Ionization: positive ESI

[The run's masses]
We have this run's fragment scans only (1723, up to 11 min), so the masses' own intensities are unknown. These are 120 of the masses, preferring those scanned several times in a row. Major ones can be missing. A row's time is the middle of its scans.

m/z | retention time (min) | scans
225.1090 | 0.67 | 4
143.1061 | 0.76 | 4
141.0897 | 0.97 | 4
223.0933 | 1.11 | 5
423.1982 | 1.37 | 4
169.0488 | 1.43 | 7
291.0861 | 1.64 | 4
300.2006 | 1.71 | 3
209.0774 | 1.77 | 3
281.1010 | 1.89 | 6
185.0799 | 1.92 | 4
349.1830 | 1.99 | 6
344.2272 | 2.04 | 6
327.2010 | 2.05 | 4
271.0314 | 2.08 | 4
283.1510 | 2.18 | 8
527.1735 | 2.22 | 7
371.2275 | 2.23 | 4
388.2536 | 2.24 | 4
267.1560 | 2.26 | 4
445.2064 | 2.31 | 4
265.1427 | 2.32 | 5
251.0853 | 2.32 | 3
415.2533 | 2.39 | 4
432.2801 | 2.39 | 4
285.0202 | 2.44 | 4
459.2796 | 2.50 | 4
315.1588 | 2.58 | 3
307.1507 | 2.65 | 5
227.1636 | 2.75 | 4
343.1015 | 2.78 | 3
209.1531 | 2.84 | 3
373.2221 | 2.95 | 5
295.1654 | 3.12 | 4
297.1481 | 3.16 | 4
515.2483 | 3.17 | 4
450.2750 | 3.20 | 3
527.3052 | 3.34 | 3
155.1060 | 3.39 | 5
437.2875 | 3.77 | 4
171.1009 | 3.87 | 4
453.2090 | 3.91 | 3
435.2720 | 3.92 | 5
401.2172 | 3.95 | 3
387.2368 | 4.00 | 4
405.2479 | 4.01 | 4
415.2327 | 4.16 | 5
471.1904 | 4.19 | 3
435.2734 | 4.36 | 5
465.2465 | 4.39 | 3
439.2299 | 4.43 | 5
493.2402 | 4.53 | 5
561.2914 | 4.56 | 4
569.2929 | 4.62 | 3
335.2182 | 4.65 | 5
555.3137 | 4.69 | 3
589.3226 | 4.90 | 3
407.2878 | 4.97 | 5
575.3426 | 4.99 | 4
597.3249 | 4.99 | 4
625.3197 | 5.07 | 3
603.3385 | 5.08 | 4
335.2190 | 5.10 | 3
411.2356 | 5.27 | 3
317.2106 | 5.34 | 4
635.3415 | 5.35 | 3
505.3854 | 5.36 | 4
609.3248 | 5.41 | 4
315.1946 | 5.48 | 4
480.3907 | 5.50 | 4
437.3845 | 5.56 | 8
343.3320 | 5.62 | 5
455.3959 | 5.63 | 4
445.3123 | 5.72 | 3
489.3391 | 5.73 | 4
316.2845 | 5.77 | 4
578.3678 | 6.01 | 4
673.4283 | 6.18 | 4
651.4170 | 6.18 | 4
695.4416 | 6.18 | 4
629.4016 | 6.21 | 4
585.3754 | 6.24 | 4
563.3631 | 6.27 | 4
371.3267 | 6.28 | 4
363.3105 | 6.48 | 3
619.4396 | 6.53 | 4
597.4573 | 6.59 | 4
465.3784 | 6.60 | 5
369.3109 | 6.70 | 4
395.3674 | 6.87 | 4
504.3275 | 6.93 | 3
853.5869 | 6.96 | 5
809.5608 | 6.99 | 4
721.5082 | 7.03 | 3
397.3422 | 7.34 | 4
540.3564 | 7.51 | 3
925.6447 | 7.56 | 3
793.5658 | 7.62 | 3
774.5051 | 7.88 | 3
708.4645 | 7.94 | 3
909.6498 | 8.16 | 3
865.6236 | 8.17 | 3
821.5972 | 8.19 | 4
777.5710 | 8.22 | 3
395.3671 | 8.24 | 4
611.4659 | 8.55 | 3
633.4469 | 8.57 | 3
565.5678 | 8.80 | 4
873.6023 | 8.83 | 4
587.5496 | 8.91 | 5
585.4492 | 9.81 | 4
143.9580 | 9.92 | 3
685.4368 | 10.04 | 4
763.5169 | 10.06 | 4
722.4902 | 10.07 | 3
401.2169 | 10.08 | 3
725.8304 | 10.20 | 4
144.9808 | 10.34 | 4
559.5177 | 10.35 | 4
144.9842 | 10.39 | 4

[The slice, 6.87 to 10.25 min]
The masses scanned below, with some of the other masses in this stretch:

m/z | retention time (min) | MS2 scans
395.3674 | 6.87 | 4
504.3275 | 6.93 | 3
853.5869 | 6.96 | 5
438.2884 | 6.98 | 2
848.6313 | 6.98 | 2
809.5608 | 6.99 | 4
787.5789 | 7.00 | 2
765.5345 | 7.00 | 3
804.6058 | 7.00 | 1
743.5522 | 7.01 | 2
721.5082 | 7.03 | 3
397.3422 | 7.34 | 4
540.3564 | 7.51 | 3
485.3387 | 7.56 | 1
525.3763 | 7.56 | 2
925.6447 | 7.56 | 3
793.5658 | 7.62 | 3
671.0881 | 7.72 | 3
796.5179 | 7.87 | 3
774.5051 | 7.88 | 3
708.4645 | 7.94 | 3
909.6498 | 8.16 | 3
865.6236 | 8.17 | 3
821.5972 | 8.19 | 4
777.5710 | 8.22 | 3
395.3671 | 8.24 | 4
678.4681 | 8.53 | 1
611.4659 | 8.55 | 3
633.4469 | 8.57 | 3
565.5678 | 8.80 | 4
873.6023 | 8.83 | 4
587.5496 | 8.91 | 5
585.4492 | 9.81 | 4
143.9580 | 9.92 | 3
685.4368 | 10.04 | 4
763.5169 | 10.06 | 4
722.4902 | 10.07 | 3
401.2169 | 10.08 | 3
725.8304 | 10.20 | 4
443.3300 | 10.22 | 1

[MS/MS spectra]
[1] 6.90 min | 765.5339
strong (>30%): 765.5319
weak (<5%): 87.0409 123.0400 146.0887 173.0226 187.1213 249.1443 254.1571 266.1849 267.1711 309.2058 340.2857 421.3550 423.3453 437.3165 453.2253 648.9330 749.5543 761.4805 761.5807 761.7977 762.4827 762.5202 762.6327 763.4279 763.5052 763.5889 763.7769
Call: Tentative composition C38H78NaO13+. This ion alone may not settle the call.

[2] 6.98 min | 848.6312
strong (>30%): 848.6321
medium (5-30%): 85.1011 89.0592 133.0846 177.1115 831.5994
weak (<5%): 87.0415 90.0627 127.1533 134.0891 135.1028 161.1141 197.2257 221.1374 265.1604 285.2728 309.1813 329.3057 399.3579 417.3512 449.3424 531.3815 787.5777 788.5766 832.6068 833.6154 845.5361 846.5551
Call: Tentatively CCCCCCCCCCCCCCOCCOCCOCCOCCOCCOCCOCCOCCOCCOCCOCCOCCOCCOCCO or a related isomer (C42H86O15, [M+NH4]+). (p = 0.50). Likely class: Organooxygen compounds.
Candidates for C42H86O15 [M+NH4]+, with the chance of each: CCCCCCCCCCCCCCOCCOCCOCCOCCOCCOCCOCCOCCOCCOCCOCCOCCOCCOCCO: 0.38 | none of these: 0.62

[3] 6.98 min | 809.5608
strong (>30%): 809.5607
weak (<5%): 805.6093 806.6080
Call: Tentative composition C40H82NaO14+. This ion alone may not settle the call.

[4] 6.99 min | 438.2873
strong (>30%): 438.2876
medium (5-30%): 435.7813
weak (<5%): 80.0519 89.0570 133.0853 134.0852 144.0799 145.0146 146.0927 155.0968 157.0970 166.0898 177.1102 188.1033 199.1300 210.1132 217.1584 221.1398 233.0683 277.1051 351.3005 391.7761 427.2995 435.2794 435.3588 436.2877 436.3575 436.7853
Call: By mass alone: 157.0970 C7H13N2O2+, 144.0799 C10H10N+.

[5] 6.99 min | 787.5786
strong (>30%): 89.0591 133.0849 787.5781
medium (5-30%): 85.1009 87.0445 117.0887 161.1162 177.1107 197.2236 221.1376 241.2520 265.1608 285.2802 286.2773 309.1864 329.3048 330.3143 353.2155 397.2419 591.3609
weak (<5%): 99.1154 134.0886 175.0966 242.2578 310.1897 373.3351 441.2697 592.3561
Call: C40H83O14+; most likely C40H82O14 as [M+H]+. No structure assigned. (p = 0.81). Likely class: Organooxygen compounds.
Candidates for C40H82O14 [M+H]+, with the chance of each: CCCCCCCCCCCCCCOCCOCCOCCOCCOCCOCCOCCOCCOCCOCCOCCOCCOCCO: 0.35 | none of these: 0.65

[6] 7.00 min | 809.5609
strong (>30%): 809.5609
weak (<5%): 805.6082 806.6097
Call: Appears at about the same time as scan 5, and together they fit one molecule, C40H82O14, as [M+H]+ there and [M+Na]+ here. That would make the ion C40H82NaO14+.

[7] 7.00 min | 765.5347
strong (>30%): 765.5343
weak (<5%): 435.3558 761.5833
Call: Tentative composition C38H78NaO13+. This ion alone may not settle the call.

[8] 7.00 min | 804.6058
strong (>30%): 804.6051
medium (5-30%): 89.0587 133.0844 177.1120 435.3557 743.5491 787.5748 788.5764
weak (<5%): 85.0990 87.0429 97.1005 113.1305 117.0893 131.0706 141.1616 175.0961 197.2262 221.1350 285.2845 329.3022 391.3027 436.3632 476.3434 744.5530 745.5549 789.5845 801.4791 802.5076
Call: Comes out with scan 5, and the two masses fit one molecule, C40H82O14, as [M+H]+ there and [M+NH4]+ here. That would make the ion C40H86NO14+.

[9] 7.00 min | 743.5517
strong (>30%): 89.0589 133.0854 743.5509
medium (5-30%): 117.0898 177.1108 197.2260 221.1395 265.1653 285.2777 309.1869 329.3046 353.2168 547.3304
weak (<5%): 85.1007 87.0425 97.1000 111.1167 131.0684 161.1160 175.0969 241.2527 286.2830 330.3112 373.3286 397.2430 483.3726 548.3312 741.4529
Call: C38H79O13+; most likely C38H78O13 as [M+H]+. No structure assigned. (p = 0.81). Likely class: Organooxygen compounds.
Candidates for C38H78O13 [M+H]+, with the chance of each: CCCCCCCCCCCCCCOCCOCCOCCOCCOCCOCCOCCOCCOCCOCCOCCOCCO: 0.46 | none of these: 0.54

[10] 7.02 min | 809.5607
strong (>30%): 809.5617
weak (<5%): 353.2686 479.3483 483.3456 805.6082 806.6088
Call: Elutes with scan 5, and together they fit one molecule, C40H82O14, as [M+H]+ there and [M+Na]+ here. So this ion is probably C40H82NaO14+.

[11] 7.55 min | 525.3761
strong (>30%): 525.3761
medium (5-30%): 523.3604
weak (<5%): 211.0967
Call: C28H54NaO7+; most likely C28H54O7 as [M+Na]+. No structure assigned.

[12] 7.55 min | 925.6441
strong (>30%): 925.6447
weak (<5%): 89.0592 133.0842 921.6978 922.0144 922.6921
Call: Tentative composition C46H94NaO16+. This ion alone may not settle the call.

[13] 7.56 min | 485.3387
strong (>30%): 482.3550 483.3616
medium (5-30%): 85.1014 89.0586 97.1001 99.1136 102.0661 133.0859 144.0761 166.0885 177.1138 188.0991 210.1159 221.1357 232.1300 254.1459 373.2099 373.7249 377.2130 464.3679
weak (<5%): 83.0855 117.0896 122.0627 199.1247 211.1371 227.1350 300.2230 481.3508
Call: By mass alone: 144.0761 C5H10N3O2+, 133.0859 C6H13O3+, 102.0661 C3H8N3O+, 85.1014 C6H13+. Possible markers: 133.0859 (polyethylene glycol unit).

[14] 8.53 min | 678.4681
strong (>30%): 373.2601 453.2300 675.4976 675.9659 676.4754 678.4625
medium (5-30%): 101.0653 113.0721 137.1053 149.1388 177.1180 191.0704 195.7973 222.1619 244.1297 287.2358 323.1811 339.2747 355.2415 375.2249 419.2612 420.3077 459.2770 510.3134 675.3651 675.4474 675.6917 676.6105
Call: By mass alone: 149.1388 C5H17N4O+.

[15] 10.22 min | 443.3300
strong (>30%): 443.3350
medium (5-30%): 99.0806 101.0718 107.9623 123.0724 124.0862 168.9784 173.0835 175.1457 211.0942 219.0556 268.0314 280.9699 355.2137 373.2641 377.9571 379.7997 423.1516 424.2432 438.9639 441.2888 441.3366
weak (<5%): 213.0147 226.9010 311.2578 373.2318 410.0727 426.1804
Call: By mass alone: 124.0862 C6H10N3+, 99.0806 C6H11O+.

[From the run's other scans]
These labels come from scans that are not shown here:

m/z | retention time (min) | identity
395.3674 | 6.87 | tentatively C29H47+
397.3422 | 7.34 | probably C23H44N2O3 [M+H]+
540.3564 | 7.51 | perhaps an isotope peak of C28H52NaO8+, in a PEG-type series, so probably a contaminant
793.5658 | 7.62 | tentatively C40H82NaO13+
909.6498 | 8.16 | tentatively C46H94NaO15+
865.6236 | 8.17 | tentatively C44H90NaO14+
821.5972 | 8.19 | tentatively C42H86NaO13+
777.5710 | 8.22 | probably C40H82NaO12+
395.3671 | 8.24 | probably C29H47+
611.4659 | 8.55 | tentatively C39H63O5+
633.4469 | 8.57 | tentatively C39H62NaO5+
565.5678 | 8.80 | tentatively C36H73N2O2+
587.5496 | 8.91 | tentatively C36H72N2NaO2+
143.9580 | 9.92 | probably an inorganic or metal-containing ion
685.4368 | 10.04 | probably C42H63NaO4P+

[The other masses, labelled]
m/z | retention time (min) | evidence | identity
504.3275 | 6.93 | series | probably a PEG-type polymer or detergent, in a series 44.026 Da apart in neutral mass
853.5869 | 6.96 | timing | probably [M+Na]+ of the molecule that gives 848.6313 (C42H86O15), usually a lab contaminant
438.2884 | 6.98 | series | probably a PEG-type polymer or detergent, in a series 44.026 Da apart in neutral mass
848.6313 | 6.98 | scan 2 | tentatively CCCCCCCCCCCCCCOCCOCCOCCOCCOCCOCCOCCOCCOCCOCCOCCOCCOCCOCCO or an isomer, C42H86O15 [M+NH4]+, usually a lab contaminant
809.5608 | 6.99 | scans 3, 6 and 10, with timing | probably [M+Na]+ of the molecule that gives 787.5789 (C40H82O14), in a PEG-type series, so probably a contaminant
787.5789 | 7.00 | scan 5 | probably C40H82O14 [M+H]+, in a PEG-type series, so probably a contaminant
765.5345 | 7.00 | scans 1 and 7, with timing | probably [M+Na]+ of the molecule that gives 743.5522 (C38H78O13), in a PEG-type series, so probably a contaminant
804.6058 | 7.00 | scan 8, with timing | probably [M+NH4]+ of the molecule that gives 787.5789 (C40H82O14), in a PEG-type series, so probably a contaminant
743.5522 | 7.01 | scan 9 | probably C38H78O13 [M+H]+, in a PEG-type series, so probably a contaminant
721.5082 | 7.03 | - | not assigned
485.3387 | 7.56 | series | probably a PEG-type polymer or detergent, in a series 44.026 Da apart in neutral mass
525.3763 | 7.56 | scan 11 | probably C28H54O7 [M+Na]+
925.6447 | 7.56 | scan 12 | tentatively C46H94NaO16+
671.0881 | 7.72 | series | probably a PEG-type polymer or detergent, in a series 44.026 Da apart in neutral mass
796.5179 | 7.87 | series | probably a PEG-type polymer or detergent, in a series 44.026 Da apart in neutral mass
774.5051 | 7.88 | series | probably a PEG-type polymer or detergent, in a series 44.026 Da apart in neutral mass
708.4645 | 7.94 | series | probably a PEG-type polymer or detergent, in a series 44.026 Da apart in neutral mass
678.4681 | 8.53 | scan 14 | not assigned
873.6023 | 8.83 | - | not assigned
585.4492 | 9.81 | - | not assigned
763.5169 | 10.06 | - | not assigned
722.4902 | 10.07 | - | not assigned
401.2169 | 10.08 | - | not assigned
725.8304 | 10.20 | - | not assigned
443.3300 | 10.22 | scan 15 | not assigned

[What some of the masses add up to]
- At 6.98 min, 2 masses probably come from one molecule, tentatively CCCCCCCCCCCCCCOCCOCCOCCOCCOCCOCCOCCOCCOCCOCCOCCOCCOCCOCCO or an isomer (C42H86O15), usually a lab contaminant: 848.6313 [M+NH4]+ and 853.5869 [M+Na]+.
- At 7.00 min, 3 masses probably come from one molecule, C40H82O14, in a PEG-type series, so probably a contaminant: 787.5789 [M+H]+, 809.5608 [M+Na]+ and 804.6058 [M+NH4]+.
- At 7.01 min, 2 masses probably come from one molecule, C38H78O13, in a PEG-type series, so probably a contaminant: 743.5522 [M+H]+ and 765.5345 [M+Na]+.